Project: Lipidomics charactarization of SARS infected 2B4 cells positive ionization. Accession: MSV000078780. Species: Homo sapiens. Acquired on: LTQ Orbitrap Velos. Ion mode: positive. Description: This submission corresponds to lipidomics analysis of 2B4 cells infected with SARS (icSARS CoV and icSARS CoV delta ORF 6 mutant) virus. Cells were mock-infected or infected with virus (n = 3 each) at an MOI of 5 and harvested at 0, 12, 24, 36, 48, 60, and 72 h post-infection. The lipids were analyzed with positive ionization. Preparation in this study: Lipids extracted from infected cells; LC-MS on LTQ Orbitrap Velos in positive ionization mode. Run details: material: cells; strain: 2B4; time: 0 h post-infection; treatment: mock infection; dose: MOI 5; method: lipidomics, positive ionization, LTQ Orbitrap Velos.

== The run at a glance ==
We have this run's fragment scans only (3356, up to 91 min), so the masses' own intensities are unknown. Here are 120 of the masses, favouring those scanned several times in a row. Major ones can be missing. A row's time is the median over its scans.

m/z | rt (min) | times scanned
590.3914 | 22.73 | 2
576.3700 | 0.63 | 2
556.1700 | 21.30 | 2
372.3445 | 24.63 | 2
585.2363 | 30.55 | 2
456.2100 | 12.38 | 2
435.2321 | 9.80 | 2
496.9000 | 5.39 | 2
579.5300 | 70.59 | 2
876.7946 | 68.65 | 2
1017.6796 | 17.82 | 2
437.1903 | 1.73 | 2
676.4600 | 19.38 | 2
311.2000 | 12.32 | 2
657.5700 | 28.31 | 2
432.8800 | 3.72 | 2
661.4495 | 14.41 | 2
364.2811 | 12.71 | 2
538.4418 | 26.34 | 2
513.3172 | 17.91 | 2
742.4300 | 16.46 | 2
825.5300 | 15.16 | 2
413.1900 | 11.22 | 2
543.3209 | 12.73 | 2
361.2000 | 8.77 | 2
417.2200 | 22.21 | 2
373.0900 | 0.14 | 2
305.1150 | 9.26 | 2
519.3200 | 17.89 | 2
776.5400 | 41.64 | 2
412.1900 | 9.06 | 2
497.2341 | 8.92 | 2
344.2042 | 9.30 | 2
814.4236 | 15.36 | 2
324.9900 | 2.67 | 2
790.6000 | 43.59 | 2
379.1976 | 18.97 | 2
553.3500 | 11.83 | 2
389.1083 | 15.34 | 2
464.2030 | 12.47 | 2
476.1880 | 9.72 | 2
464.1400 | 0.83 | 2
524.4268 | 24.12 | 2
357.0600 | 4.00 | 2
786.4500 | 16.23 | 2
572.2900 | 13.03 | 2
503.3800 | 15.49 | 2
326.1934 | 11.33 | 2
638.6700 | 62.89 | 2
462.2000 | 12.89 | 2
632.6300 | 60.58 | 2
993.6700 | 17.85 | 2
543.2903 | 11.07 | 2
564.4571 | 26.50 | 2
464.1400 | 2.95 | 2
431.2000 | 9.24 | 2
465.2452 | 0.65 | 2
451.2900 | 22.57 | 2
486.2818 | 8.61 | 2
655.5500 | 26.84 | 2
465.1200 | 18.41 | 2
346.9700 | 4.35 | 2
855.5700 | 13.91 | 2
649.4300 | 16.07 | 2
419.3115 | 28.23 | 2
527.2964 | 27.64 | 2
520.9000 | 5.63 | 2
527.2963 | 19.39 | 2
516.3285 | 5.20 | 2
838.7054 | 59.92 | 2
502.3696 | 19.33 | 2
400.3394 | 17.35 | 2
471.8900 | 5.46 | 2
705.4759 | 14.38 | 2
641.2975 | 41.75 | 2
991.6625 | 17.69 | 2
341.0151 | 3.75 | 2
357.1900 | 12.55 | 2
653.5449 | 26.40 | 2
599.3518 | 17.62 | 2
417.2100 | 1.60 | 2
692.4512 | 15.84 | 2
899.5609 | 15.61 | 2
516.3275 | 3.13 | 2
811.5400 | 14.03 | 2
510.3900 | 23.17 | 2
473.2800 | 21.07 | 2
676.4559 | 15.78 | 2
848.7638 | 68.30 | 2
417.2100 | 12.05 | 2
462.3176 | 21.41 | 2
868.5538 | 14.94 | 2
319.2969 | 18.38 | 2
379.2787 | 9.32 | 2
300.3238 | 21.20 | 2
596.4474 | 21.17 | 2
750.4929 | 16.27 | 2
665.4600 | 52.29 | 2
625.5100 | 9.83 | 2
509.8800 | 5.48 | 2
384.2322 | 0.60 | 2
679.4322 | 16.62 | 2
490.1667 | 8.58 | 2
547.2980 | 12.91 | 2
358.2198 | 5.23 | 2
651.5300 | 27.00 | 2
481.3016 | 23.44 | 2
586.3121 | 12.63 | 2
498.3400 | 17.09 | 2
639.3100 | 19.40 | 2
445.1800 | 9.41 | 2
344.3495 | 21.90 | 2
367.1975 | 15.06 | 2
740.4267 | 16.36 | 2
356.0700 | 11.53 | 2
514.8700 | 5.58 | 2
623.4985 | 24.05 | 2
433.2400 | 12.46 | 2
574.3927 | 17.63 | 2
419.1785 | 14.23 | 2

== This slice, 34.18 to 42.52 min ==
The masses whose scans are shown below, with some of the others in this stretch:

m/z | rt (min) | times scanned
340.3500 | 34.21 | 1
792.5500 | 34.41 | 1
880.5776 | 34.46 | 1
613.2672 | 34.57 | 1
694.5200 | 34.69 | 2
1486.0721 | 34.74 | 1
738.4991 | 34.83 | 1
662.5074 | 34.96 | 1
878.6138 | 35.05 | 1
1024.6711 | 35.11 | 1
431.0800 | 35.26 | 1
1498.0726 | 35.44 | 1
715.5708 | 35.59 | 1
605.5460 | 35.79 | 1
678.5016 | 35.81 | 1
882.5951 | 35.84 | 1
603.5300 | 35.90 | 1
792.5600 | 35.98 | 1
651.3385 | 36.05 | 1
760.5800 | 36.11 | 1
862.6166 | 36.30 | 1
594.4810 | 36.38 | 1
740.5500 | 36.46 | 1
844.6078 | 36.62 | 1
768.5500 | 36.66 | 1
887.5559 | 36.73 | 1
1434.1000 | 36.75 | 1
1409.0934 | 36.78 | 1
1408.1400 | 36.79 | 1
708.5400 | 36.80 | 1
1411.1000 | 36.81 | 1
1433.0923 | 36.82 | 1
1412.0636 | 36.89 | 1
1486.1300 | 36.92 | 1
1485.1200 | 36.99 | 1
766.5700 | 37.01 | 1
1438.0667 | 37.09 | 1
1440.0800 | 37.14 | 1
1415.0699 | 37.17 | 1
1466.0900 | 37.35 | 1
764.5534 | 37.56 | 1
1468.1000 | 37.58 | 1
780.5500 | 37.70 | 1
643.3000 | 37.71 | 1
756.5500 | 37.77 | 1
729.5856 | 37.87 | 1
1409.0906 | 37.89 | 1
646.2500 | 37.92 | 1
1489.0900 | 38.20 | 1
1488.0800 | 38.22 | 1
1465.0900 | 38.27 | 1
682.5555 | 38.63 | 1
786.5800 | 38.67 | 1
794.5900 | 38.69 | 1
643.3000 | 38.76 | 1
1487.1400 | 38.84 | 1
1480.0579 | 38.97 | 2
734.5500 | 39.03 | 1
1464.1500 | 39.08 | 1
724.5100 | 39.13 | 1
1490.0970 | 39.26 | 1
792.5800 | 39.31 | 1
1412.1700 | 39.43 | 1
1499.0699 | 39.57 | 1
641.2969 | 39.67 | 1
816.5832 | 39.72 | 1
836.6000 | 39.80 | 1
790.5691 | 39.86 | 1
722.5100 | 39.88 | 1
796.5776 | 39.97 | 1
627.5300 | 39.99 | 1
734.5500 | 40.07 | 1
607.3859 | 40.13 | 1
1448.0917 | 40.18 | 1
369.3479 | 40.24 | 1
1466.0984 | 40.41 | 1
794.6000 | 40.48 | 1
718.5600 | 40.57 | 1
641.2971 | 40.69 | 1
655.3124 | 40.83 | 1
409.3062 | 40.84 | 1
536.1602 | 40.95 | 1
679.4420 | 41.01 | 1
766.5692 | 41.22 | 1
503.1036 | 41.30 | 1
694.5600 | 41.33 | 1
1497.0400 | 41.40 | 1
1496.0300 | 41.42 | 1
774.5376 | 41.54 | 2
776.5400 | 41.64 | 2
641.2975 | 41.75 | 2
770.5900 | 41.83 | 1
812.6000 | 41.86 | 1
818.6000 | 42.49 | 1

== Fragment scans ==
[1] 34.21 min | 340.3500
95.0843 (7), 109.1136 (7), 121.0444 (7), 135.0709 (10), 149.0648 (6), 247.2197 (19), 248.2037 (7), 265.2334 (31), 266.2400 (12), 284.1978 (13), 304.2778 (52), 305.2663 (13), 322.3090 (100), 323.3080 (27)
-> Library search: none. Formula: undetermined. Low-mass fragments fit 95.0843 C7H11+.

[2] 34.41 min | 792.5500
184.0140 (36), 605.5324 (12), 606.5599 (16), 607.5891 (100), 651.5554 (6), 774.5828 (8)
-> Best ion formula, uncertain: C45H79NO8P+. A better scan would help confirm this.

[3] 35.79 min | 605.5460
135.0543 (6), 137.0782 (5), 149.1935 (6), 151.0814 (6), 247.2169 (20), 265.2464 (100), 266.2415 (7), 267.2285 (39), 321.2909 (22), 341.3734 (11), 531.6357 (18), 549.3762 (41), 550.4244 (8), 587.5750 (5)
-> Best ion formula, uncertain: C39H73O4+.

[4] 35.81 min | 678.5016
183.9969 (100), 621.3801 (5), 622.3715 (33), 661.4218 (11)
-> Ion formula C36H73NO8P+; adduct and structure open. A better scan would help confirm this. Some main peaks are unassigned, so the spectrum may be mixed.

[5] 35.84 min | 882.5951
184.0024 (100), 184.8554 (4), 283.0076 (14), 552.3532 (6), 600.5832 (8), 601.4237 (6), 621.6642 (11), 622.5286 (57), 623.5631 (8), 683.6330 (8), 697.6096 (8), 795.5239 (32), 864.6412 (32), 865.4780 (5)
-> Best ion formula, uncertain: C52H85NO8P+. A better scan would help confirm this. Estimated probability 0.73.
Peaks:
  m/z 697.6096 C46H81O4+
  m/z 795.5239 C48H76O7P+ (C4H9NO lost)

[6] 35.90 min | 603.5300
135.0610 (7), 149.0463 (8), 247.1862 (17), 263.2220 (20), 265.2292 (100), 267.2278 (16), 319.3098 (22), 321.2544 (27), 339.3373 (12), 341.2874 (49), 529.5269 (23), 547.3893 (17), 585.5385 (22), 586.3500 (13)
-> Best ion formula, uncertain: C39H71O4+. A better scan would help confirm this.

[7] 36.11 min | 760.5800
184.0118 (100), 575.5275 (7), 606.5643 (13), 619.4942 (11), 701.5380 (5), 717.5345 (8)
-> Best ion formula, uncertain: C42H83NO8P+. A better scan would help confirm this. Estimated probability 0.71.
Peaks:
  m/z 717.5345 C40H78O8P+ (C2H5N lost)

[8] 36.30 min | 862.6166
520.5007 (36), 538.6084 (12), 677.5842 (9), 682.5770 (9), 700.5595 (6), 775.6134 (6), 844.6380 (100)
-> Best ion formula, uncertain: C46H88NO13+. Some main peaks are unassigned, so the spectrum may be mixed.

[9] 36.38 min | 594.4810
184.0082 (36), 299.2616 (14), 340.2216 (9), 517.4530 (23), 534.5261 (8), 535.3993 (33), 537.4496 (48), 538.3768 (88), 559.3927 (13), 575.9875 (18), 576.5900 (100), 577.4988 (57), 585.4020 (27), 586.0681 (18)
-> Ion formula C32H69NO6P+; adduct and structure open. A better scan would help confirm this.

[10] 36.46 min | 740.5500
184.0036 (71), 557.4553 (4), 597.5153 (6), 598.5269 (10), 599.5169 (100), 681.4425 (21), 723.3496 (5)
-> Probably PC O-34:4, C42H78NO7P, as [M+H]+. A better scan would help confirm this. Estimated probability 0.75.
Peaks:
  m/z 598.5269 C36H73NO3P+

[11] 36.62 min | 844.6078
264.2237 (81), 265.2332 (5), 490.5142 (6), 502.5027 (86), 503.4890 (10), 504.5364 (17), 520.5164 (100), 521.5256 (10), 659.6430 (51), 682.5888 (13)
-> Ion formula C46H86NO12+; adduct and structure open. A better scan would help confirm this.

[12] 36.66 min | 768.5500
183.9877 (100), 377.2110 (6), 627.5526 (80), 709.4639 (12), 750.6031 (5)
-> Best ion formula, uncertain: C43H79NO8P+. A better scan would help confirm this.

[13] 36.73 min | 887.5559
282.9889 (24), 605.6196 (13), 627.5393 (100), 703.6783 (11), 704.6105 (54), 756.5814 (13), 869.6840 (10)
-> Best ion formula, uncertain: C47H84O13P+.

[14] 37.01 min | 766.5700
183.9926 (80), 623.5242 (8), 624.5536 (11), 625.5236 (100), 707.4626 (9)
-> Best ion formula, uncertain: C44H81NO7P+.

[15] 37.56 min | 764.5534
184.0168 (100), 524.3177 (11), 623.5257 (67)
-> Best ion formula, uncertain: C44H79NO7P+.

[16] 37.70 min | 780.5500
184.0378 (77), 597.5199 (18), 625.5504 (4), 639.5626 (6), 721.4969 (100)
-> Probably PC 36:5, C44H78NO8P, as [M+H]+. A better scan would help confirm this. Estimated probability 0.76.
Peaks:
  m/z 184.0378 C11H6NO2+
  m/z 597.5199 C40H69O3+
  m/z 625.5504 C42H73O3+
  m/z 721.4969 C41H72NO7P+•

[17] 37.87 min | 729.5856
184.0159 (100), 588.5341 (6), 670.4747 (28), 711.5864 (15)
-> Best ion formula, uncertain: C41H82N2O6P+. A better scan would help confirm this.

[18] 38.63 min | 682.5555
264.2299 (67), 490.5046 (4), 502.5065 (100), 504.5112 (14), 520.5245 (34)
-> Likely inorganic or metal-containing ion. Estimated probability 0.80.

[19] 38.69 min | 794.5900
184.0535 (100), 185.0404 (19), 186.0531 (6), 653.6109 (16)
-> Best ion formula, uncertain: C46H83NO7P+. The selected precursor is its M+2 isotope peak.

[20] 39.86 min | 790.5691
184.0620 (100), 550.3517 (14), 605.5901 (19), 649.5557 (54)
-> Best ion formula, uncertain: C46H81NO7P+. A better scan would help confirm this.

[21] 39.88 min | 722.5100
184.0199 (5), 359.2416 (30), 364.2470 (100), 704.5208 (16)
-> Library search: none. Formula candidates: C39H73NNaO9+, score 0.08.

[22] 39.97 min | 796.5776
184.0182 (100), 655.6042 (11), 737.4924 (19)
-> Best ion formula, uncertain: C45H83NO8P+. A better scan would help confirm this. Some main peaks are unassigned, so the spectrum may be mixed.

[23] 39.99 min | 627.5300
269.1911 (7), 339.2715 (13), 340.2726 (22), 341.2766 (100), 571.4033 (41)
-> Best ion formula, uncertain: C41H71O4+. A better scan would help confirm this. Some main peaks are unassigned, so the spectrum may be mixed.

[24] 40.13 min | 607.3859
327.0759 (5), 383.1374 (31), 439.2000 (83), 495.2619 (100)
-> C38H56O4P+; most likely C38H55O4P as [M+H]+. No structure assigned. Estimated probability 0.87. Class: Organic phosphoric acids and derivatives.
Structure candidates for C38H55O4P [M+H]+, most likely first:
  CC(C)(C)c1ccc(OP(=O)(Oc2ccc(C(C)(C)C)cc2C(C)(C)C)Oc2ccc(C(C)(C)C)cc2C(C)(C)C)cc1 (in silico) 0.16
  (2-tert-butylphenyl) bis(2,4-ditert-butylphenyl) phosphate, CC(C)(C)c1ccc(OP(=O)(Oc2ccccc2C(C)(C)C)Oc2ccc(C(C)(C)C)cc2C(C)(C)C)c(C(C)(C)C)c1 0.04
  not listed 0.80
Peaks:
  m/z 327.0759 C18H16O4P+
  m/z 383.1374 C22H24O4P+
  m/z 439.2000 C26H32O4P+
  m/z 495.2619 C30H40O4P+

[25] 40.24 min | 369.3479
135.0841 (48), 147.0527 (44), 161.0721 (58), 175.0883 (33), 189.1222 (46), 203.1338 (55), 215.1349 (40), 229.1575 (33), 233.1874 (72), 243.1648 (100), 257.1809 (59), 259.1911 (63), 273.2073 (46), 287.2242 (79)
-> Best ion formula, uncertain: C27H45+. A better scan would help confirm this. Some main peaks are unassigned, so the spectrum may be mixed.

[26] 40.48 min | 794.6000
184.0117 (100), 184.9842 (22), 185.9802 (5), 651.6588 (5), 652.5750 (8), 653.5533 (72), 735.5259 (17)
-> Best ion formula, uncertain: C46H85NO7P+. A better scan would help confirm this. Estimated probability 0.80.
Peaks:
  m/z 652.5750 C40H79NO3P+
  m/z 735.5259 C43H76O7P+ (C3H9N lost)

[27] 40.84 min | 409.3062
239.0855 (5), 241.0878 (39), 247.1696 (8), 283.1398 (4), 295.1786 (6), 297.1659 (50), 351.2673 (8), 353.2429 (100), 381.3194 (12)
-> Best ion formula, uncertain: C28H41O2+. A better scan would help confirm this. Some main peaks are unassigned, so the spectrum may be mixed.

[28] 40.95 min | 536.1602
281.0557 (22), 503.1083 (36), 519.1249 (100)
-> Likely siloxane background ion. A better scan would help confirm this. Estimated probability 0.93.

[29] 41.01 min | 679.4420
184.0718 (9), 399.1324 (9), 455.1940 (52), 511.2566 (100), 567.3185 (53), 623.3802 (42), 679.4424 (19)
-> C42H64O5P+; most likely C42H63O5P as [M+H]+. No structure assigned. Estimated probability 0.81.
Peaks:
  m/z 399.1324 C22H24O5P+
  m/z 455.1940 C26H32O5P+
  m/z 511.2566 C30H40O5P+
  m/z 567.3185 C34H48O5P+
  m/z 623.3802 C38H56O5P+ (C4H8 lost)
  m/z 679.4424 precursor

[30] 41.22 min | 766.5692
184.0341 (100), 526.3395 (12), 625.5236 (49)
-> Best ion formula, uncertain: C44H81NO7P+. Some main peaks are unassigned, so the spectrum may be mixed.

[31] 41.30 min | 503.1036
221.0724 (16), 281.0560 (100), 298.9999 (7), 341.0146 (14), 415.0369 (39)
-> Likely siloxane background ion. A better scan would help confirm this. Estimated probability 0.93.

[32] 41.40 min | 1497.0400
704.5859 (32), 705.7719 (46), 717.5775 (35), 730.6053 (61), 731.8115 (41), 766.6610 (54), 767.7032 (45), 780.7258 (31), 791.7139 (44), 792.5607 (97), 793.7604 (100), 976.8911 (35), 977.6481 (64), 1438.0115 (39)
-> Best ion formula, uncertain: C83H152NO17P2+. Some main peaks are unassigned, so the spectrum may be mixed.

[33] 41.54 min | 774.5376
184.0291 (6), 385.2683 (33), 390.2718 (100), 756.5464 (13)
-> Best ion formula, uncertain: C45H77NO7P+.

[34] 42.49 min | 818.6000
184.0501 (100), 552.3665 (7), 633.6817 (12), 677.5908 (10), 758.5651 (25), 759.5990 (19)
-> Probably PC O-40:7, C48H84NO7P, as [M+H]+. A better scan would help confirm this. Estimated probability 0.75.
Peaks:
  m/z 759.5990 C47H84O5P+ (CHNO2 lost)

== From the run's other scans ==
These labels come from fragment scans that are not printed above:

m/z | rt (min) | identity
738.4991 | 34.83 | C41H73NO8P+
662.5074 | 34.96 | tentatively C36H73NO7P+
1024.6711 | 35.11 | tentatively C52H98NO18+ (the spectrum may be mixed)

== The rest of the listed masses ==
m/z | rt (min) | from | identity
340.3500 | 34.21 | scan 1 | unknown
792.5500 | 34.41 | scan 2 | tentatively C45H79NO8P+
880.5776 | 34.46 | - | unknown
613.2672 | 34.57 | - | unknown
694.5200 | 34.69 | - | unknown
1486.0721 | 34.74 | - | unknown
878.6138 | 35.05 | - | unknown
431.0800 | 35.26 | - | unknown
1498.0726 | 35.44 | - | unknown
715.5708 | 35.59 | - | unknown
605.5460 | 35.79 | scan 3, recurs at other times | tentatively C39H73O4+ (perhaps background, or a peak's tail)
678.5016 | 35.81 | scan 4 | probably C36H73NO8P+ (the spectrum may be mixed)
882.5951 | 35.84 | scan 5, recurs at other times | tentatively C52H85NO8P+ (perhaps background, or a peak's tail)
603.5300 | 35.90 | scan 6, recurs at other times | tentatively C39H71O4+ (perhaps background, or a peak's tail)
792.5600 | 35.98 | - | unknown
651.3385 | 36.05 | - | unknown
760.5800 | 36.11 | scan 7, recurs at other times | tentatively C42H83NO8P+ (perhaps background, or a peak's tail)
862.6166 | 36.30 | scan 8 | tentatively C46H88NO13+ (the spectrum may be mixed)
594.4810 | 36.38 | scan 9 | probably C32H69NO6P+
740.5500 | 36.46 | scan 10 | likely PC O-34:4, C42H78NO7P [M+H]+
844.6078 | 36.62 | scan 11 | probably C46H86NO12+
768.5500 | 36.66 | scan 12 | tentatively C43H79NO8P+
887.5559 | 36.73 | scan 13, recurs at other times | tentatively C47H84O13P+ (perhaps background, or a peak's tail)
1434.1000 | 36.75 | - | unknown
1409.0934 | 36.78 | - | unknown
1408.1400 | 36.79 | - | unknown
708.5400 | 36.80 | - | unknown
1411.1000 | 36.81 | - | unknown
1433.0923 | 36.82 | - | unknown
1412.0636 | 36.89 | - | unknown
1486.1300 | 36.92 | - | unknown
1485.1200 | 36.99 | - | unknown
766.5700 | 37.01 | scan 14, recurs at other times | tentatively C44H81NO7P+ (perhaps background, or a peak's tail)
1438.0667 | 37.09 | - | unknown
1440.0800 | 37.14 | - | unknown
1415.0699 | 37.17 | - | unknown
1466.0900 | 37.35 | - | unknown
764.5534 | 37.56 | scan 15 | tentatively C44H79NO7P+
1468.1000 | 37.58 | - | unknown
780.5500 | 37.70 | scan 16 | likely PC 36:5, C44H78NO8P [M+H]+
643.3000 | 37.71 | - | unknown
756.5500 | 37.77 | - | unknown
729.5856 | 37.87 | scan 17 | tentatively C41H82N2O6P+
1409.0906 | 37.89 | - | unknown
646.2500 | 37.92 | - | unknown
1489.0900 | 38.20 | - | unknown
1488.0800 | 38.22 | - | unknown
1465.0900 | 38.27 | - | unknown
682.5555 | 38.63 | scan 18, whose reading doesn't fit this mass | unknown
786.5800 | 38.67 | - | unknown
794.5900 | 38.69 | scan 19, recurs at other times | perhaps an isotope peak of C46H83NO7P+ (perhaps background, or a peak's tail)
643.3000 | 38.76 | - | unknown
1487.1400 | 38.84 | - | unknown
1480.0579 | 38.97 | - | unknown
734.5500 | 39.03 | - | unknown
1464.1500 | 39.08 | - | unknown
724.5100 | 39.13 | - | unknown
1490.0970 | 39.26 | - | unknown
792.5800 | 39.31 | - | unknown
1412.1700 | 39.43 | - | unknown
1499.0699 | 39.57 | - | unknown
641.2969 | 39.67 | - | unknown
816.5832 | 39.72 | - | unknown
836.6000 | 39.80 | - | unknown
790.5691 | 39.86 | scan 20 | tentatively C46H81NO7P+
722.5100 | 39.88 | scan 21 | unknown
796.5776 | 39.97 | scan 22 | tentatively C45H83NO8P+ (the spectrum may be mixed)
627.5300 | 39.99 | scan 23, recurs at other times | tentatively C41H71O4+ (the spectrum may be mixed) (perhaps background, or a peak's tail)
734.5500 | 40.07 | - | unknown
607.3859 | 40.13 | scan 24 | probably C38H55O4P [M+H]+
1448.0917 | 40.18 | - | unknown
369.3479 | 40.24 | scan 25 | tentatively C27H45+ (the spectrum may be mixed)
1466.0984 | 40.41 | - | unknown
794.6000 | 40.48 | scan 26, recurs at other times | tentatively C46H85NO7P+ (perhaps background, or a peak's tail)
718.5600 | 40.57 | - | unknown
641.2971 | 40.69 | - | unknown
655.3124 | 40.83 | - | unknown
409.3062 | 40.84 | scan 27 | tentatively C28H41O2+ (the spectrum may be mixed)
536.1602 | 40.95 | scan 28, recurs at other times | probably a siloxane background ion (perhaps background, or a peak's tail)
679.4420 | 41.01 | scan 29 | probably C42H63O5P [M+H]+
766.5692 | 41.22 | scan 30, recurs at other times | tentatively C44H81NO7P+ (the spectrum may be mixed) (perhaps background, or a peak's tail)
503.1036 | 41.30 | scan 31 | probably a siloxane background ion
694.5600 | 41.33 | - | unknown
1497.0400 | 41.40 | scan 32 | tentatively C83H152NO17P2+ (the spectrum may be mixed)
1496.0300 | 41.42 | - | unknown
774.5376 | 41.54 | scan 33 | tentatively C45H77NO7P+
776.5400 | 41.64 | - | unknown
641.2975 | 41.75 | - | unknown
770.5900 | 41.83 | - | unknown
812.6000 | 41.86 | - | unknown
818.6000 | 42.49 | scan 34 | likely PC O-40:7, C48H84NO7P [M+H]+